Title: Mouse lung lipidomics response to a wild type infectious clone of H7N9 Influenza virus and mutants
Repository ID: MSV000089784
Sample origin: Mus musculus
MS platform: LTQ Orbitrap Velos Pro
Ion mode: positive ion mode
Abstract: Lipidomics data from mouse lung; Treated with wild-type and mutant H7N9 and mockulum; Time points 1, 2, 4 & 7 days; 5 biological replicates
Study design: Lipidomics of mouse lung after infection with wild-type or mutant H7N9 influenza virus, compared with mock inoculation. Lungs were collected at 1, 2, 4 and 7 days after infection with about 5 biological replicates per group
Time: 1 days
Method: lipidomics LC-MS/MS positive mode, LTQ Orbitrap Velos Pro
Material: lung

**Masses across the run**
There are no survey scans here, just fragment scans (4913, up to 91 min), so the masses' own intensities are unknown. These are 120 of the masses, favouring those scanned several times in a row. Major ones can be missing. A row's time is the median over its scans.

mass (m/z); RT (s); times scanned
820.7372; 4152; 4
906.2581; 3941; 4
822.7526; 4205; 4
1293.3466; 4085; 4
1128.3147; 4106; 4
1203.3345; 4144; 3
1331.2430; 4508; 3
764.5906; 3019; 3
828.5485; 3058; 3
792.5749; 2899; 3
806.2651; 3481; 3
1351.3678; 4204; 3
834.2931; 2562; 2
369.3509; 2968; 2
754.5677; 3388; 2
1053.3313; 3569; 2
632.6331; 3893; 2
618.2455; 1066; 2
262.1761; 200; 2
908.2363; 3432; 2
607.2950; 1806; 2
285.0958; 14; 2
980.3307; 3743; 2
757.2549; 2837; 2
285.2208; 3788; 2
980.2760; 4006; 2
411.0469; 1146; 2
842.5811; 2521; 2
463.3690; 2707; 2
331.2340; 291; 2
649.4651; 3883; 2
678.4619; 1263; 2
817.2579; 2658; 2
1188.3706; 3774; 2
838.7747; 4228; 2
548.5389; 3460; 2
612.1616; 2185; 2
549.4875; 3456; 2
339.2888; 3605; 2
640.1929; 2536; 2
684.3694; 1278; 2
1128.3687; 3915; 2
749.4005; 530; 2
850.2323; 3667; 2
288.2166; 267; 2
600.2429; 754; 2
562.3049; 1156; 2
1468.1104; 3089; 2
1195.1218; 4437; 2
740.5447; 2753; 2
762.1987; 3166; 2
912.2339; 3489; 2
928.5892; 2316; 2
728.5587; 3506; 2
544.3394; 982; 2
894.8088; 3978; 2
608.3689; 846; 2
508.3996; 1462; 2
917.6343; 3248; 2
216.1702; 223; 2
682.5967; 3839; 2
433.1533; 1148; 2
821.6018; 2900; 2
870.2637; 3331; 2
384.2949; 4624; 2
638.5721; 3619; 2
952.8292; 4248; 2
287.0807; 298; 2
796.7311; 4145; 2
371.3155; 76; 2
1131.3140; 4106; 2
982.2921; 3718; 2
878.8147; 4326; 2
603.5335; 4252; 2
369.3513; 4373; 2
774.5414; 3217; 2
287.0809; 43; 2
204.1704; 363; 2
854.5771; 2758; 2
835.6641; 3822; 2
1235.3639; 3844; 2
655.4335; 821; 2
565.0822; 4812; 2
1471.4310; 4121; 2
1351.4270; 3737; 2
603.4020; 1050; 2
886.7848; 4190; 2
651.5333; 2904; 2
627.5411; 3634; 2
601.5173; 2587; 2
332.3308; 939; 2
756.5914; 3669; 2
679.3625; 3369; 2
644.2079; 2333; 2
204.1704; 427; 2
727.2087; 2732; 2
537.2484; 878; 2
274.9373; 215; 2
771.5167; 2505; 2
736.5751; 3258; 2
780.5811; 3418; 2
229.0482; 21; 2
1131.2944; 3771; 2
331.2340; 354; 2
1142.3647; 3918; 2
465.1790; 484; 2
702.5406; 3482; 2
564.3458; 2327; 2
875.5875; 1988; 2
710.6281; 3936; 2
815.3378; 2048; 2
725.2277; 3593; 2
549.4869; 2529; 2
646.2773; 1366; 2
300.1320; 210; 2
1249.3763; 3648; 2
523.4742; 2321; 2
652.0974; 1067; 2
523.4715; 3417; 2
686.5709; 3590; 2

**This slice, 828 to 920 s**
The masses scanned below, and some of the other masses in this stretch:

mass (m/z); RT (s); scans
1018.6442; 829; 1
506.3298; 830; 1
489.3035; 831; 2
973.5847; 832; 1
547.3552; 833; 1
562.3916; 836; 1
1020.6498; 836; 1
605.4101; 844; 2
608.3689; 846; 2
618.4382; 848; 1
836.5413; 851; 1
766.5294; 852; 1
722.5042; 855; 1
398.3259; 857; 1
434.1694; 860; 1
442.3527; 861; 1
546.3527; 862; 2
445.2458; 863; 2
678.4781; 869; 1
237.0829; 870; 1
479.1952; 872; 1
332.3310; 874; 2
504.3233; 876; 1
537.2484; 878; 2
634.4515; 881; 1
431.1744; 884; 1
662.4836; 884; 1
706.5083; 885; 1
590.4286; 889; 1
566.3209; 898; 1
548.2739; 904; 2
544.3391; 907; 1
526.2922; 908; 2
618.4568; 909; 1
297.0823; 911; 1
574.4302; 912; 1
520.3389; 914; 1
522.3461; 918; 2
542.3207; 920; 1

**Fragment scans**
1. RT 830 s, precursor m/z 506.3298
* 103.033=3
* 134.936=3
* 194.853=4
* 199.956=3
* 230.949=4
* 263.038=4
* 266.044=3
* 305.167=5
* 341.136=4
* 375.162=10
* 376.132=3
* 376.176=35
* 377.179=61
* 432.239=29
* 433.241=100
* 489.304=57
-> Losses from the precursor: NH3 to 489.304. No formula scored well. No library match.

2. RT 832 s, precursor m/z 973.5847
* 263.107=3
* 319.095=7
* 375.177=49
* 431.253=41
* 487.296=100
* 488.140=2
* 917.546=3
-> Tentative composition C58H87O8P2+. This ion alone may not settle the call. Estimated probability 0.70.

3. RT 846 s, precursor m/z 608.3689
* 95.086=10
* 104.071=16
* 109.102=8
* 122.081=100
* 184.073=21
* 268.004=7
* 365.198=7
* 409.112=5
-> Small ions: 122.081 C4H12NO3+, 109.102 C8H13+, 104.071 C4H10NO2+, 95.086 C7H11+. No formula scored well. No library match.

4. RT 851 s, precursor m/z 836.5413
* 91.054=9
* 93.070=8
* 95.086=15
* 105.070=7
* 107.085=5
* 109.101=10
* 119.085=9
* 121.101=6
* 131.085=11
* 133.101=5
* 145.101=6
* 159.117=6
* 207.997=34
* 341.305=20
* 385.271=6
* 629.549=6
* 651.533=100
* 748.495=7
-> [M+H]+ of PS 40:6, C46H78NO10P (rule-based lipid annotation).
Peaks:
  748.495: C42H71NO8P+ (loss of C4H8O2)
  629.549: C41H73O4+
  385.271: C18H42O6P+
  341.305: C21H41O3+
  159.117: C12H15+
  145.101: C11H13+
  133.101: C10H13+
  131.085: C10H11+
  121.101: C9H13+
  119.085: C9H11+
  109.101: C8H13+
  107.085: C8H11+
  105.070: C8H9+
  95.086: C7H11+
  93.070: C7H9+
  91.054: C7H7+

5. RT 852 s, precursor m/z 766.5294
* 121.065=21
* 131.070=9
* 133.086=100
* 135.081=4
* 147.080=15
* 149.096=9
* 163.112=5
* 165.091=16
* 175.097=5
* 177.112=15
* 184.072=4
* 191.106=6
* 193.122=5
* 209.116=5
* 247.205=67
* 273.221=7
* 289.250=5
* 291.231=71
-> Tentatively CCCCCCCCCc1ccc(OCCOCCOCCOCCOCCOCCOCCOCCOCCOCCOCCOCCO)cc1 or a related isomer (C39H72O13, [M+NH4]+). Estimated probability 0.53.
Chance of each structure for C39H72O13 [M+NH4]+:
  CCCCCCCCCc1ccc(OCCOCCOCCOCCOCCOCCOCCOCCOCCOCCOCCOCCO)cc1, p=0.20
  CCC(C)CCC(CC)c1ccc(OCCOCCOCCOCCOCCOCCOCCOCCOCCOCCOCCOCCO)cc1, p=0.04
  CCCCCCC(C)(C)c1ccc(OCCOCCOCCOCCOCCOCCOCCOCCOCCOCCOCCOCCO)cc1, p=0.03
  none of these, p=0.73
Peaks:
  291.231: C19H31O2+
  273.221: C19H29O+
  247.205: C17H27O+
  209.116: C12H17O3+
  193.122: C12H17O2+
  191.106: C12H15O2+
  177.112: C8H17O4+
  175.097: C8H15O4+
  165.091: C10H13O2+
  163.112: C11H15O+
  149.096: C10H13O+
  147.080: C10H11O+
  133.086: C6H13O3+
  131.070: C6H11O3+
  121.065: C8H9O+

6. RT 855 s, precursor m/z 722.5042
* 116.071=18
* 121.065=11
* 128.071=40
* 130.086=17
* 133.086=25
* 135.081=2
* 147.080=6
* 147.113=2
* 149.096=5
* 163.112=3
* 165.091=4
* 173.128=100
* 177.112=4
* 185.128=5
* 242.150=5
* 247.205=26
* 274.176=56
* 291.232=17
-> Tentative composition C37H72NO12+.

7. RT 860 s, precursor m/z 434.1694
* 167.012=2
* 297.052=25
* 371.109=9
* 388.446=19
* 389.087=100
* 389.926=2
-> Likely siloxane background ion. This scan alone may not settle the call. Estimated probability 0.93.

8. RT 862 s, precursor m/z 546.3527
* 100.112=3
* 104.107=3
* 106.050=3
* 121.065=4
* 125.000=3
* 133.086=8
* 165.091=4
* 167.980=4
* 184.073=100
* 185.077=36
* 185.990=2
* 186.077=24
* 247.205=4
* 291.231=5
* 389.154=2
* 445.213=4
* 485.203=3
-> Lipid: LPC 20:3 (C28H52NO7P, [M+H]+).
Peaks:
  291.231: C19H31O2+
  184.073: C5H15NO4P+

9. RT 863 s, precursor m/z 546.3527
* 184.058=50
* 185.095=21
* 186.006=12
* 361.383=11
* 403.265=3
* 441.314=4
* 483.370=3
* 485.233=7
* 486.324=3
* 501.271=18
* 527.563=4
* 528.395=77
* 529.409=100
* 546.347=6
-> Tentative composition C28H53NO7P+. This scan alone may not settle the call. Some main peaks are unassigned, so the spectrum may be mixed.

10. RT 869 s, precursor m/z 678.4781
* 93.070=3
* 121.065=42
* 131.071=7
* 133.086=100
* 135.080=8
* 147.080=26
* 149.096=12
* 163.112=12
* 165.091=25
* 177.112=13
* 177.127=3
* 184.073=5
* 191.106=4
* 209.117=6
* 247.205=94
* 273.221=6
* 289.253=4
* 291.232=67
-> Tentatively CCCCCCCCCc1ccc(OCCOCCOCCOCCOCCOCCOCCOCCOCCOCCO)cc1 or a related isomer (C35H64O11, [M+NH4]+). Estimated probability 0.52.
Chance of each structure for C35H64O11 [M+NH4]+:
  CCCCCCCCCc1ccc(OCCOCCOCCOCCOCCOCCOCCOCCOCCOCCO)cc1, p=0.18
  CC(C)CC(C)CC(C)c1ccc(OCCOCCOCCOCCOCCOCCOCCOCCOCCOCCO)cc1, p=0.06
  CCC(C)CCC(CC)c1ccc(OCCOCCOCCOCCOCCOCCOCCOCCOCCOCCO)cc1, p=0.06
  CCCCCCC(C)(C)c1ccc(OCCOCCOCCOCCOCCOCCOCCOCCOCCOCCO)cc1, p=0.04
  CC(C)CCCCCCc1ccc(OCCOCCOCCOCCOCCOCCOCCOCCOCCOCCO)cc1, p=0.03
  none of these, p=0.63
Peaks:
  291.232: C19H31O2+
  289.253: C20H33O+
  273.221: C19H29O+
  247.205: C17H27O+
  209.117: C12H17O3+
  177.112: C8H17O4+
  165.091: C10H13O2+
  163.112: C11H15O+
  149.096: C10H13O+
  147.080: C10H11O+
  135.080: C9H11O+
  133.086: C6H13O3+
  131.071: C6H11O3+
  121.065: C8H9O+

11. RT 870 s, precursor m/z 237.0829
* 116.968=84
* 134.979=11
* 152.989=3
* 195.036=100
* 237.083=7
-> Likely inorganic or metal-containing ion. Estimated probability 0.93.

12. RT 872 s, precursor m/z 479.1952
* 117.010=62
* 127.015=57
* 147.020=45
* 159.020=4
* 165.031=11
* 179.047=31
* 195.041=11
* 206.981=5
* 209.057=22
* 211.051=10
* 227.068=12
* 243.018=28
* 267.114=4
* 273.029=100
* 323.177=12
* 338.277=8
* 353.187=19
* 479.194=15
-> Likely formula C21H36O8P2 ([M+H]+, ion C21H37O8P2+). Estimated probability 0.81.
Chance of each structure for C21H36O8P2 [M+H]+:
  COP(=O)(OC)OCC1(CO)COP(Oc2ccc(C(C)(C)C)cc2C(C)(C)C)OC1 (in silico), p=0.13
  none of these, p=0.87
Peaks:
  479.194: precursor
  353.187: C19H30O4P+
  323.177: C18H28O3P+
  273.029: C7H15O7P2+
  243.018: C6H13O6P2+
  211.051: C10H12O3P+
  209.057: C7H14O5P+
  206.981: C2H9O7P2+
  195.041: C6H12O5P+
  179.047: C6H12O4P+
  165.031: C5H10O4P+
  159.020: C6H8O3P+
  147.020: C5H8O3P+
  127.015: C2H8O4P+

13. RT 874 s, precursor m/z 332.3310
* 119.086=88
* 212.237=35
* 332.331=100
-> Ion formula C23H42N+; adduct and structure open. Estimated probability 1.00.
Peaks:
  332.331: precursor
  212.237: C14H30N+
  119.086: C9H11+

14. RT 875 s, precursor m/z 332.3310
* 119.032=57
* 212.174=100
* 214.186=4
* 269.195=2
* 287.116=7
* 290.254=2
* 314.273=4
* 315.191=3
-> Ion formula C23H42N+; adduct and structure open. This scan alone may not settle the call. Some main peaks are unassigned, so the spectrum may be mixed.

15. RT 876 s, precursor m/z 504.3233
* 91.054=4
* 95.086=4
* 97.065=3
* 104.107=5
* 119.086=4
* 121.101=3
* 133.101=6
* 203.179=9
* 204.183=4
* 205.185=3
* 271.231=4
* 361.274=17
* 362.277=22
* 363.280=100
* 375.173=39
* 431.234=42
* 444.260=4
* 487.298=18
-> Tentative composition C29H47NO4P+. Estimated probability 0.67.
Chance of each structure for C29H43O4P [M+NH4]+:
  CC(C)(C)c1cc2c(c(C(C)(C)C)c1)OP(=O)(O)Oc1c(cc(C(C)(C)C)cc1C(C)(C)C)C2, p=0.38
  COP1(=O)Oc2c(cc(C(C)(C)C)cc2C(C)(C)C)-c2cc(C(C)(C)C)cc(C(C)(C)C)c2O1, p=0.04
  none of these, p=0.58
Peaks:
  487.298: C29H44O4P+ (loss of NH3)
  431.234: C25H36O4P+ (loss of C4H11N)
  375.173: C21H28O4P+
  203.179: C15H23+
  133.101: C10H13+

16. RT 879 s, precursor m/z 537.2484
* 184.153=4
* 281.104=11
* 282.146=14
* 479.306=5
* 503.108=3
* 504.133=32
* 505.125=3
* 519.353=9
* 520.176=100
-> Likely siloxane background ion. This scan alone may not settle the call. Estimated probability 0.93.

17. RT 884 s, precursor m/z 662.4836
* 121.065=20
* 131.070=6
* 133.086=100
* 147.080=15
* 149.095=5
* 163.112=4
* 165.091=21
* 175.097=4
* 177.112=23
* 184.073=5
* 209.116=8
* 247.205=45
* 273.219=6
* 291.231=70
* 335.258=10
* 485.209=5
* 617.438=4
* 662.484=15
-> Likely formula C35H64O10 ([M+NH4]+, ion C35H68NO10+). Estimated probability 0.85.
Chance of each structure for C35H64O10 [M+NH4]+:
  CCCCCCCCCc1ccc(OCCOCCOCCOCCOCCOCCOCCOCCOCCOCC)cc1, p=0.18
  CCCCCCCCCCCc1ccc(OCCOCCOCCOCCOCCOCCOCCOCCOCCO)cc1 (in silico), p=0.04
  none of these, p=0.78
Peaks:
  662.484: precursor
  335.258: C21H35O3+
  291.231: C19H31O2+
  247.205: C17H27O+
  209.116: C12H17O3+
  165.091: C10H13O2+
  149.095: C10H13O+
  147.080: C10H11O+
  131.070: C6H11O3+
  121.065: C8H9O+

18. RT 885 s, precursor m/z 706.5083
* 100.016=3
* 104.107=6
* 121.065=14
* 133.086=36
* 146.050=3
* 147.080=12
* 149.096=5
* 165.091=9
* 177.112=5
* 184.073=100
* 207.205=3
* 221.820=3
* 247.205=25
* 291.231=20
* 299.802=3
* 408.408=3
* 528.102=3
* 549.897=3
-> Small ions: 121.065 C8H9O+, 104.107 C5H14NO+. No formula scored well. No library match.

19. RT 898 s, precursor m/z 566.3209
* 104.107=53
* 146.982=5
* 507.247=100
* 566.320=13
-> Likely the lipid LPC 20:4 (C28H50NO7P, [M+Na]+). Estimated probability 0.89.
Peaks:
  566.320: precursor
  507.247: C25H41NaO7P+ (loss of C3H9N)
  146.982: C2H5NaO4P+
  104.107: C5H14NO+

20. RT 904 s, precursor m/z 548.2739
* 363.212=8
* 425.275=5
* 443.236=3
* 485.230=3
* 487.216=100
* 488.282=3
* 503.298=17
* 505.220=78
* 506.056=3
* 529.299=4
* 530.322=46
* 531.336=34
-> Ion formula C27H44NNaO7P+; adduct and structure open. This scan alone may not settle the call. Some main peaks are unassigned, so the spectrum may be mixed.

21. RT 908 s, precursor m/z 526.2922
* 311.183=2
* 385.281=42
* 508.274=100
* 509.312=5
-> Ion formula C27H45NO7P+; adduct and structure open. This scan alone may not settle the call.

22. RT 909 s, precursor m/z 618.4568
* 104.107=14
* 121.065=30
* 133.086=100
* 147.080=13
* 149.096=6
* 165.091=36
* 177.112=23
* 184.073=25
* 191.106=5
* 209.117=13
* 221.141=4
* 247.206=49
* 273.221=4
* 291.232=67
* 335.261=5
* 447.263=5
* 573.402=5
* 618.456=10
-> Formula candidates: C33H64NO9+ 0.68. Under C33H64NO9+: peaks explained: 573.402 C31H57O9+, 291.232 C19H31O2+, 273.221 C19H29O+, 247.206 C17H27O+, 209.117 C12H17O3+, 191.106 C12H15O2+, 165.091 C10H13O2+, 149.096 C10H13O+, 147.080 C10H11O+, 121.065 C8H9O+. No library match.

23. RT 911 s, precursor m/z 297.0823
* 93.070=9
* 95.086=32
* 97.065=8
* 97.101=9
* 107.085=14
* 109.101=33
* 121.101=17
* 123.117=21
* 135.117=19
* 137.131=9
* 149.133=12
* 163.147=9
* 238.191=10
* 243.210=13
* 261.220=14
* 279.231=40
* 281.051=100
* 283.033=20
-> Likely siloxane background ion. This scan alone may not settle the call. Estimated probability 0.93.

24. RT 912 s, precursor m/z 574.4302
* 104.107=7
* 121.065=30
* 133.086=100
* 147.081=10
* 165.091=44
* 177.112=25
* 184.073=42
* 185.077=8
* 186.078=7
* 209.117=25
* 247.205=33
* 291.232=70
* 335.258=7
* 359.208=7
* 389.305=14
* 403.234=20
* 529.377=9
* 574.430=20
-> Small ions: 133.086 C6H13O3+, 121.065 C8H9O+, 104.107 C5H14NO+. No formula scored well. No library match.

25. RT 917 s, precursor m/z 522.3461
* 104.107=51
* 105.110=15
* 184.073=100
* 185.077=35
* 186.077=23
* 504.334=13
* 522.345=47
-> Likely the lipid LPC 18:2 (C26H50NO7P, [M+H]+). What was isolated is the M+2 isotope of that ion. Estimated probability 0.76.

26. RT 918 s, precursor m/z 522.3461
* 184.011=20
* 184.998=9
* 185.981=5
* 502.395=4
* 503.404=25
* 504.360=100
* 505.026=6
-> Tentative composition C26H51NO7P+. What was isolated is the M+2 isotope of that ion.

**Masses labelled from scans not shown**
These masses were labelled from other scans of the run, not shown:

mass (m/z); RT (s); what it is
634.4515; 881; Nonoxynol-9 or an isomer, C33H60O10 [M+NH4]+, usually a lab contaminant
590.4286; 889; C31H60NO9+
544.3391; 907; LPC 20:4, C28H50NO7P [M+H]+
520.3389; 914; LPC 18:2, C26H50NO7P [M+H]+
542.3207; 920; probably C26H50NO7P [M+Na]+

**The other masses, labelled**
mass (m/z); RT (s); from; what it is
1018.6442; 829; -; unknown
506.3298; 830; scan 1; unknown
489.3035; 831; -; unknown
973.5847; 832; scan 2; tentatively C58H87O8P2+
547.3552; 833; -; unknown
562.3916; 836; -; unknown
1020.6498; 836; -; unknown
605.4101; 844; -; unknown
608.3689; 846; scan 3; unknown
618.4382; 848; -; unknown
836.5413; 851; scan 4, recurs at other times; PS 40:6, C46H78NO10P [M+H]+ (perhaps background, or a peak's tail)
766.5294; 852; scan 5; tentatively CCCCCCCCCc1ccc(OCCOCCOCCOCCOCCOCCOCCOCCOCCOCCOCCOCCO)cc1 or an isomer, C39H72O13 [M+NH4]+, usually a lab contaminant
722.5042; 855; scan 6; tentatively C37H72NO12+
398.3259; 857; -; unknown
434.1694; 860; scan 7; probably a siloxane background ion
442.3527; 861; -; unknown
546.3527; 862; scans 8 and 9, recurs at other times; LPC 20:3, C28H52NO7P [M+H]+ (perhaps background, or a peak's tail)
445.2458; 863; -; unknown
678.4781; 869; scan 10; tentatively CCCCCCCCCc1ccc(OCCOCCOCCOCCOCCOCCOCCOCCOCCOCCO)cc1 or an isomer, C35H64O11 [M+NH4]+, usually a lab contaminant
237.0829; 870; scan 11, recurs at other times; probably an inorganic or metal-containing ion (perhaps background, or a peak's tail)
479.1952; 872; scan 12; probably C21H36O8P2 [M+H]+
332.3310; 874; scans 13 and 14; C23H42N+
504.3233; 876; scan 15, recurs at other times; tentatively C29H47NO4P+ (perhaps background, or a peak's tail)
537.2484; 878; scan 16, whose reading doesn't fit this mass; unknown
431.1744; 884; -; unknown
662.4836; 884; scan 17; probably C35H64O10 [M+NH4]+
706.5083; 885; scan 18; unknown
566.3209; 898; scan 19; likely LPC 20:4, C28H50NO7P [M+Na]+
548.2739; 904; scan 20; probably C27H44NNaO7P+ (the spectrum may be mixed)
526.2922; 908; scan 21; probably C27H45NO7P+
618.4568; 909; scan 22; unknown
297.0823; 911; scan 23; probably a siloxane background ion
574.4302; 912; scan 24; unknown
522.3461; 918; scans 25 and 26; perhaps an isotope peak of C26H51NO7P+